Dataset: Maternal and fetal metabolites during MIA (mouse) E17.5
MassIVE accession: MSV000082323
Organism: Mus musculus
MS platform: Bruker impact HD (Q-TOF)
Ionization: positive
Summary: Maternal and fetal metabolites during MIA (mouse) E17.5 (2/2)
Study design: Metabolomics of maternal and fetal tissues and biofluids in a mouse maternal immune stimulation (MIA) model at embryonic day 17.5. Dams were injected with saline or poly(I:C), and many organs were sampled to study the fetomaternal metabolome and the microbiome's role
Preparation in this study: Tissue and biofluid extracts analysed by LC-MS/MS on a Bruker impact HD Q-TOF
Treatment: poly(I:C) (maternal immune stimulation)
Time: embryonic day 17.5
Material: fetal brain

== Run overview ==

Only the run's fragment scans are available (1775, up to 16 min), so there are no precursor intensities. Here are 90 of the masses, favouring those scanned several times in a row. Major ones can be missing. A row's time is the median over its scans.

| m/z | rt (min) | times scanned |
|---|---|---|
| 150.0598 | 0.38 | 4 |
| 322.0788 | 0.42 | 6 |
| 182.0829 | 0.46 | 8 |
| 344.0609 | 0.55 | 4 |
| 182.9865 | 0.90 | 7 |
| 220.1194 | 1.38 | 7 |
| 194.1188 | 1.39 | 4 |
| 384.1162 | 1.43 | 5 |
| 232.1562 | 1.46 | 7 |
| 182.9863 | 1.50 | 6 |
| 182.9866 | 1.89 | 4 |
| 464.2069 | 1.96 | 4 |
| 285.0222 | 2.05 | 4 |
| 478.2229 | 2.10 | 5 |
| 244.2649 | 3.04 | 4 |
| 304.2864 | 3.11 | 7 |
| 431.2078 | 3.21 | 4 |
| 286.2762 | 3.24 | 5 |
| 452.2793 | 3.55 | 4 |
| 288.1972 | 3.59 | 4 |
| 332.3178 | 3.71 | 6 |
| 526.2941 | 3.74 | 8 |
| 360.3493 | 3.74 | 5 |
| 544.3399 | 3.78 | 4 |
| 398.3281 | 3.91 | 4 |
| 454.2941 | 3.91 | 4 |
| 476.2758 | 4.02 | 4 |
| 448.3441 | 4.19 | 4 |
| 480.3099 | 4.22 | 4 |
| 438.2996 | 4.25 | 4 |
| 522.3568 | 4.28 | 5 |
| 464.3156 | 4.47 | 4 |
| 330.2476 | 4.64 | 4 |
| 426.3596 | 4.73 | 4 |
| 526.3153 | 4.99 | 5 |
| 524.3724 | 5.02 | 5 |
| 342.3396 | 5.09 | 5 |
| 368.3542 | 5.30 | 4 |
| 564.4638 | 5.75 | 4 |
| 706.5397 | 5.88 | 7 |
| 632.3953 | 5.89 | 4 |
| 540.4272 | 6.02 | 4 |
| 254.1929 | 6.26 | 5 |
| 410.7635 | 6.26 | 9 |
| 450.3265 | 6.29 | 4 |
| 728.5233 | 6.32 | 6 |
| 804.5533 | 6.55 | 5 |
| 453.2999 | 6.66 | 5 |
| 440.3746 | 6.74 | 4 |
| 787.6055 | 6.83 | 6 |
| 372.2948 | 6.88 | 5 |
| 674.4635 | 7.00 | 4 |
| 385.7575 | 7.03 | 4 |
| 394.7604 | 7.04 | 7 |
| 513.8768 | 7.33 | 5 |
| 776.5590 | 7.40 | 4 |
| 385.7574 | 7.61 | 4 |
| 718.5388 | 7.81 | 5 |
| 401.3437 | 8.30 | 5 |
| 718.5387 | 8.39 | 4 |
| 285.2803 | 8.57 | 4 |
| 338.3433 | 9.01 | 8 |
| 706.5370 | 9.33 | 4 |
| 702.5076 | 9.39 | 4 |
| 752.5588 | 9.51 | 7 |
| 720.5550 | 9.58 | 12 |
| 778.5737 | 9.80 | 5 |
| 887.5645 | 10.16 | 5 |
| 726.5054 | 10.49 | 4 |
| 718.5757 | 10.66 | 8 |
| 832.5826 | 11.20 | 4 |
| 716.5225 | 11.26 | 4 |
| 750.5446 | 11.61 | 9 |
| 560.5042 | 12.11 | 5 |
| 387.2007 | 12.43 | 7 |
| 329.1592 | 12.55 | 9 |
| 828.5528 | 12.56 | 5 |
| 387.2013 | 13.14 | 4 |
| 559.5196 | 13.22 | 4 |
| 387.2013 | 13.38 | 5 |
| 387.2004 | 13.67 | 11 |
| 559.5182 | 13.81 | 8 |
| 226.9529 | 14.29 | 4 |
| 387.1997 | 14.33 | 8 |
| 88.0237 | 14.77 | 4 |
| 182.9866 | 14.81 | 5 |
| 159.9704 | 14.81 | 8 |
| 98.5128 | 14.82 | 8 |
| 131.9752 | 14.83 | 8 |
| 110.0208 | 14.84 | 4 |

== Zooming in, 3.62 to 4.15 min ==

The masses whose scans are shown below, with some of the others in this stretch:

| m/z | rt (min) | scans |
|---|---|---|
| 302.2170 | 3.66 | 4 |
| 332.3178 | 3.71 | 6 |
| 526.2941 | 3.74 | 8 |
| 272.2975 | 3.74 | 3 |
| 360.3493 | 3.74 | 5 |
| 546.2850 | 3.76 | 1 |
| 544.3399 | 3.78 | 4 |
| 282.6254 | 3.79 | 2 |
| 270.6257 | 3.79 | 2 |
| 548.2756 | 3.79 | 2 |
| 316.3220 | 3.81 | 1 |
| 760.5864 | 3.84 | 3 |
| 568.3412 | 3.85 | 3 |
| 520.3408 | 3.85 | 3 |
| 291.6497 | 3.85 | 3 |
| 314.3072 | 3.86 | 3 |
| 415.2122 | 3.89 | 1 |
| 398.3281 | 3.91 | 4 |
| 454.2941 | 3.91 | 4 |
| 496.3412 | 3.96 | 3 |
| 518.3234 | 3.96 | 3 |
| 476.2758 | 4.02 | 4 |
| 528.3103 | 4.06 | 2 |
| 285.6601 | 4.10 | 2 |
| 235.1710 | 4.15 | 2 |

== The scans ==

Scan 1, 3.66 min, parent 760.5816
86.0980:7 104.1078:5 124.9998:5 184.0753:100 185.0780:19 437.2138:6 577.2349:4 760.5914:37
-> Probably PC 34:1, C42H82NO8P, as [M+H]+.
Peak assignments:
- 760.5914 C42H83NO8P+ (precursor)
- 124.9998 C2H6O4P+
- 104.1078 C5H14NO+
- 86.0980 C5H12N+

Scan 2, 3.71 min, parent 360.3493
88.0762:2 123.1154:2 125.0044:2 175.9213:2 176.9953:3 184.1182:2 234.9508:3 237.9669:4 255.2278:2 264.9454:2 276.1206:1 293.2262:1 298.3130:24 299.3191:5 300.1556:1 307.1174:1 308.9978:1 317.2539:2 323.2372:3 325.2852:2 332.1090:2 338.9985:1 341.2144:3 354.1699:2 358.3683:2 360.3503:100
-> Tentative composition C21H46NO3+. This scan alone may not settle the call.

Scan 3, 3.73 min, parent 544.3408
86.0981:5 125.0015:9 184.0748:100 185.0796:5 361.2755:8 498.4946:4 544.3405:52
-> C28H51NO7P+; most likely C28H50NO7P as [M+H]+. No structure assigned. Likely class: Glycerophospholipids.
Peak assignments:
- 361.2755 C23H37O3+
- 125.0015 C2H6O4P+
- 86.0981 C5H12N+

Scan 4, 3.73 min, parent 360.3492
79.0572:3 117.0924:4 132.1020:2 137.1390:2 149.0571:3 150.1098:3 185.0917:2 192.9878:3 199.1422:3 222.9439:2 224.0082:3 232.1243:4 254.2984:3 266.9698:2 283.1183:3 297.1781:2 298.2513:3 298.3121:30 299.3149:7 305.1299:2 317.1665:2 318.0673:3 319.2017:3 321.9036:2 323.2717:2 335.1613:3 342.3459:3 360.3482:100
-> Tentative composition C21H46NO3+. This scan alone may not settle the call.
Peak assignments:
- 360.3482 C21H46NO3+ (precursor)
- 298.3121 C19H40NO+ (loss of C2H6O2)
- 132.1020 C6H14NO2+
- 117.0924 C6H13O2+

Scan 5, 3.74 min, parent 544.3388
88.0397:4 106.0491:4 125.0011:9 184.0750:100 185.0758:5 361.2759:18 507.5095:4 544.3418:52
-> Probably LPC 20:4, C28H50NO7P, as [M+H]+.
Peak assignments:
- 544.3418 C28H51NO7P+ (precursor)
- 361.2759 C23H37O3+
- 125.0011 C2H6O4P+
- 106.0491 C3H8NO3+
- 88.0397 C3H6NO2+

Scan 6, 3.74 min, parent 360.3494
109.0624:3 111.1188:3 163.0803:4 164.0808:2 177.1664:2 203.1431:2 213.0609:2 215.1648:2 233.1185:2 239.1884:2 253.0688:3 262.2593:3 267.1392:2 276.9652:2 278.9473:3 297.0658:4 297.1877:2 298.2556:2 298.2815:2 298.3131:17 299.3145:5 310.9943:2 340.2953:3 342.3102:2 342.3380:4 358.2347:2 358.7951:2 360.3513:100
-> Tentative composition C21H46NO3+.

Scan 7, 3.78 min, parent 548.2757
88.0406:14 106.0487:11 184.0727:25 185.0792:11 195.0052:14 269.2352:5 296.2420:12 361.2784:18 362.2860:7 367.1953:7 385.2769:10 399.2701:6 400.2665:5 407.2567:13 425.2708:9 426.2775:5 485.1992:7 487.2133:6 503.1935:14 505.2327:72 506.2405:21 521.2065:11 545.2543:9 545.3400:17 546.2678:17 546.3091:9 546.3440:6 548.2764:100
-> Tentative composition C27H44NNaO7P+. This ion alone may not settle the call.
Peak assignments:
- 548.2764 C27H44NNaO7P+ (precursor)
- 505.2327 C25H39NaO7P+ (loss of C2H5N)
- 407.2567 C25H36NaO3+
- 296.2420 C21H30N+
- 185.0792 C7H14NaO4+
- 106.0487 C3H8NO3+
- 88.0406 C3H6NO2+

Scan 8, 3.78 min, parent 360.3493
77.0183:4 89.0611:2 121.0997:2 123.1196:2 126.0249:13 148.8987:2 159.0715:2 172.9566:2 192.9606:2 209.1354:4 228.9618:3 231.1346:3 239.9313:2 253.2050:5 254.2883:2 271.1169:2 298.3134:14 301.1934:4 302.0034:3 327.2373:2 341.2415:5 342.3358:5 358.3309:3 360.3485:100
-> Tentative composition C21H46NO3+. This scan alone may not settle the call.

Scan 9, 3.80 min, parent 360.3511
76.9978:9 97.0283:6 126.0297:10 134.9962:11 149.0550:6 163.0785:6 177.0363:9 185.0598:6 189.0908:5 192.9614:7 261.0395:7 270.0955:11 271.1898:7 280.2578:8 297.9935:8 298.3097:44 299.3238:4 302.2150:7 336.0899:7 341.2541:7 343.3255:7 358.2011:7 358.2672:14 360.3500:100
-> Tentative composition C21H46NO3+. This scan alone may not settle the call.

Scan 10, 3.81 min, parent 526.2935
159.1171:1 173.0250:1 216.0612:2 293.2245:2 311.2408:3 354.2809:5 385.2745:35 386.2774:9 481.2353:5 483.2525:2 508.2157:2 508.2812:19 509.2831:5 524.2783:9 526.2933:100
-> C27H45NO7P+; most likely C27H44NO7P as [M+H]+. No structure assigned. Likely class: Glycerophospholipids.
Peak assignments:
- 526.2933 C27H45NO7P+ (precursor)
- 508.2812 C27H43NO6P+ (loss of H2O)
- 483.2525 C25H40O7P+ (loss of C2H5N)
- 481.2353 C25H38O7P+ (loss of C2H7N)
- 385.2745 C25H37O3+
- 311.2408 C22H31O+
- 159.1171 C12H15+

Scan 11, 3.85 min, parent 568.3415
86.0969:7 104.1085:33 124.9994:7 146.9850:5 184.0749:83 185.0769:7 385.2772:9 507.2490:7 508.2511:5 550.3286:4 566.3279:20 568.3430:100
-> Probably LPC 22:6, C30H50NO7P, as [M+H]+.
Peak assignments:
- 568.3430 C30H51NO7P+ (precursor)
- 550.3286 C30H49NO6P+ (loss of H2O)
- 146.9850 C4H4O4P+
- 124.9994 C2H6O4P+
- 104.1085 C5H14NO+
- 86.0969 C5H12N+

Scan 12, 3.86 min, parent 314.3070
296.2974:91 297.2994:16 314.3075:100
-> C19H40NO2+; most likely C19H39NO2 as [M+H]+. No structure assigned.
Peak assignments:
- 314.3075 C19H40NO2+ (precursor)
- 296.2974 C19H38NO+ (loss of H2O)

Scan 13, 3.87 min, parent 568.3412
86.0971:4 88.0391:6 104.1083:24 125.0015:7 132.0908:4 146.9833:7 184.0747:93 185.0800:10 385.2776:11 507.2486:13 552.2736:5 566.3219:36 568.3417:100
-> Probably LPC 22:6, C30H50NO7P, as [M+H]+.
Peak assignments:
- 568.3417 C30H51NO7P+ (precursor)
- 385.2776 C25H37O3+
- 146.9833 C4H4O4P+
- 125.0015 C2H6O4P+
- 104.1083 C5H14NO+
- 88.0391 C3H6NO2+
- 86.0971 C5H12N+

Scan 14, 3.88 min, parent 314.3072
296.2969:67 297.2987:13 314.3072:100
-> C19H40NO2+; most likely C19H39NO2 as [M+H]+. No structure assigned.
Peak assignments:
- 314.3072 C19H40NO2+ (precursor)
- 296.2969 C19H38NO+ (loss of H2O)

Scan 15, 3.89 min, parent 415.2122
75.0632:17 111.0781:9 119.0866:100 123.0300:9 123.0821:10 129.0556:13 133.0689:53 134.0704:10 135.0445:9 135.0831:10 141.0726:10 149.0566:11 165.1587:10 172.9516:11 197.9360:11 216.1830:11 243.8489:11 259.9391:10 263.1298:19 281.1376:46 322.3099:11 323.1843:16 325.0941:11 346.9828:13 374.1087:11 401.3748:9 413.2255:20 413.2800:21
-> Tentative composition C24H31O6+.

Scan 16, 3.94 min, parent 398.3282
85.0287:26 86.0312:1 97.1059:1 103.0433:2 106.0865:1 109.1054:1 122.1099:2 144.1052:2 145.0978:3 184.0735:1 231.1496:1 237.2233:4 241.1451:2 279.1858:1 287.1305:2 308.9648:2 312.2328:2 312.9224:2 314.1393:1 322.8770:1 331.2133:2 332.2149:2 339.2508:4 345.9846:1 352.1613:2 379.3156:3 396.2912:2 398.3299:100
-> Tentative composition C23H44NO4+. Likely class: Fatty Acyls.
Peak assignments:
- 398.3299 C23H44NO4+ (precursor)
- 339.2508 C20H35O4+ (loss of C3H9N)
- 241.1451 C13H21O4+
- 237.2233 C16H29O+
- 106.0865 C4H12NO2+
- 85.0287 C4H5O2+

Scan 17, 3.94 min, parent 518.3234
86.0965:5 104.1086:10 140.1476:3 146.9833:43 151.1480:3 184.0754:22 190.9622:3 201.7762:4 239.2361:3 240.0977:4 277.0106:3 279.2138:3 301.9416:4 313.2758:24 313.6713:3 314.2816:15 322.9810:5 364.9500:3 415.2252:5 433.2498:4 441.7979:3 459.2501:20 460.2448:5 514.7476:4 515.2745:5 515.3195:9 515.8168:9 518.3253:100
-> Probably LPC 16:0, C24H50NO7P, as [M+Na]+.
Peak assignments:
- 518.3253 C24H50NNaO7P+ (precursor)
- 460.2448 C20H40NNaO7P+ (loss of C4H10)
- 459.2501 C21H41NaO7P+ (loss of C3H9N)
- 415.2252 C19H37NaO6P+
- 313.2758 C19H37O3+
- 279.2138 C21H27+
- 239.2361 C16H31O+
- 104.1086 C5H14NO+
- 86.0965 C5H12N+

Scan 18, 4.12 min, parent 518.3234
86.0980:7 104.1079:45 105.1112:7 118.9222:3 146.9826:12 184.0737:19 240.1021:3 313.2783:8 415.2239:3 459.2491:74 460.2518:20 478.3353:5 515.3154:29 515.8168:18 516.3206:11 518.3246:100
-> Probably LPC 16:0, C24H50NO7P, as [M+Na]+.
Peak assignments:
- 518.3246 C24H50NNaO7P+ (precursor)
- 478.3353 C24H49NO6P+ (loss of HNaO)
- 459.2491 C21H41NaO7P+ (loss of C3H9N)
- 415.2239 C19H37NaO6P+
- 146.9826 C2H5NaO4P+
- 104.1079 C5H14NO+
- 86.0980 C5H12N+

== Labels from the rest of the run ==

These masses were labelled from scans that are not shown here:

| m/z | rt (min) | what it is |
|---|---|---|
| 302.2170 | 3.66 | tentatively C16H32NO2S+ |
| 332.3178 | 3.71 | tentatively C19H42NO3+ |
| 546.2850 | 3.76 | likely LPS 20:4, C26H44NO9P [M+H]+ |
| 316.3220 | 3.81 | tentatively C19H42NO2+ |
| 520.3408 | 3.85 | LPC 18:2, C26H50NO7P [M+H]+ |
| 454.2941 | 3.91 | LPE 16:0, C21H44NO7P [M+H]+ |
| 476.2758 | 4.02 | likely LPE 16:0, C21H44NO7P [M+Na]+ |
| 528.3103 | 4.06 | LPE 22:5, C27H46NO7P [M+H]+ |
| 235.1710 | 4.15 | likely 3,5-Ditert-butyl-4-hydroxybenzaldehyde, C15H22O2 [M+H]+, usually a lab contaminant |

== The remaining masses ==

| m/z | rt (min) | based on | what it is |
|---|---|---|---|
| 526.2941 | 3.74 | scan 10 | probably C27H44NO7P [M+H]+ |
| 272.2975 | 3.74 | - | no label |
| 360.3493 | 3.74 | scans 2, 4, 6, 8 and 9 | tentatively C21H46NO3+ |
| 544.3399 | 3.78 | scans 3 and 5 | likely LPC 20:4, C28H50NO7P [M+H]+ |
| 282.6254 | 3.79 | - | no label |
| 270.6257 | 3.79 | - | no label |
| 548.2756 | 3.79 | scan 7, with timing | probably [M+Na]+ of the molecule that gives 526.2941 (C27H44NO7P) |
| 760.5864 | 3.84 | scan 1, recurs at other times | likely PC 34:1, C42H82NO8P [M+H]+ (perhaps background, or a peak's tail) |
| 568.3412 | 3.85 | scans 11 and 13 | likely LPC 22:6, C30H50NO7P [M+H]+ |
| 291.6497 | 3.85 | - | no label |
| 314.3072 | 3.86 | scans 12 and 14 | probably C19H39NO2 [M+H]+ |
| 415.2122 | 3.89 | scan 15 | tentatively C24H31O6+ |
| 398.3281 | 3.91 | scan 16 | tentatively C23H44NO4+ |
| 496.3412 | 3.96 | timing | probably [M+H]+ of the molecule that gives 518.3234 (likely LPC 16:0) |
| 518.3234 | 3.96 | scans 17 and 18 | likely LPC 16:0, C24H50NO7P [M+Na]+ |
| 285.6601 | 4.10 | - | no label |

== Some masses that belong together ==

- At 3.74 min, 2 masses probably come from one molecule, C27H44NO7P: 526.2941 [M+H]+ and 548.2756 [M+Na]+.
- At 3.96 min, 2 masses probably come from one molecule, likely LPC 16:0 (C24H50NO7P): 518.3234 [M+Na]+ and 496.3412 [M+H]+.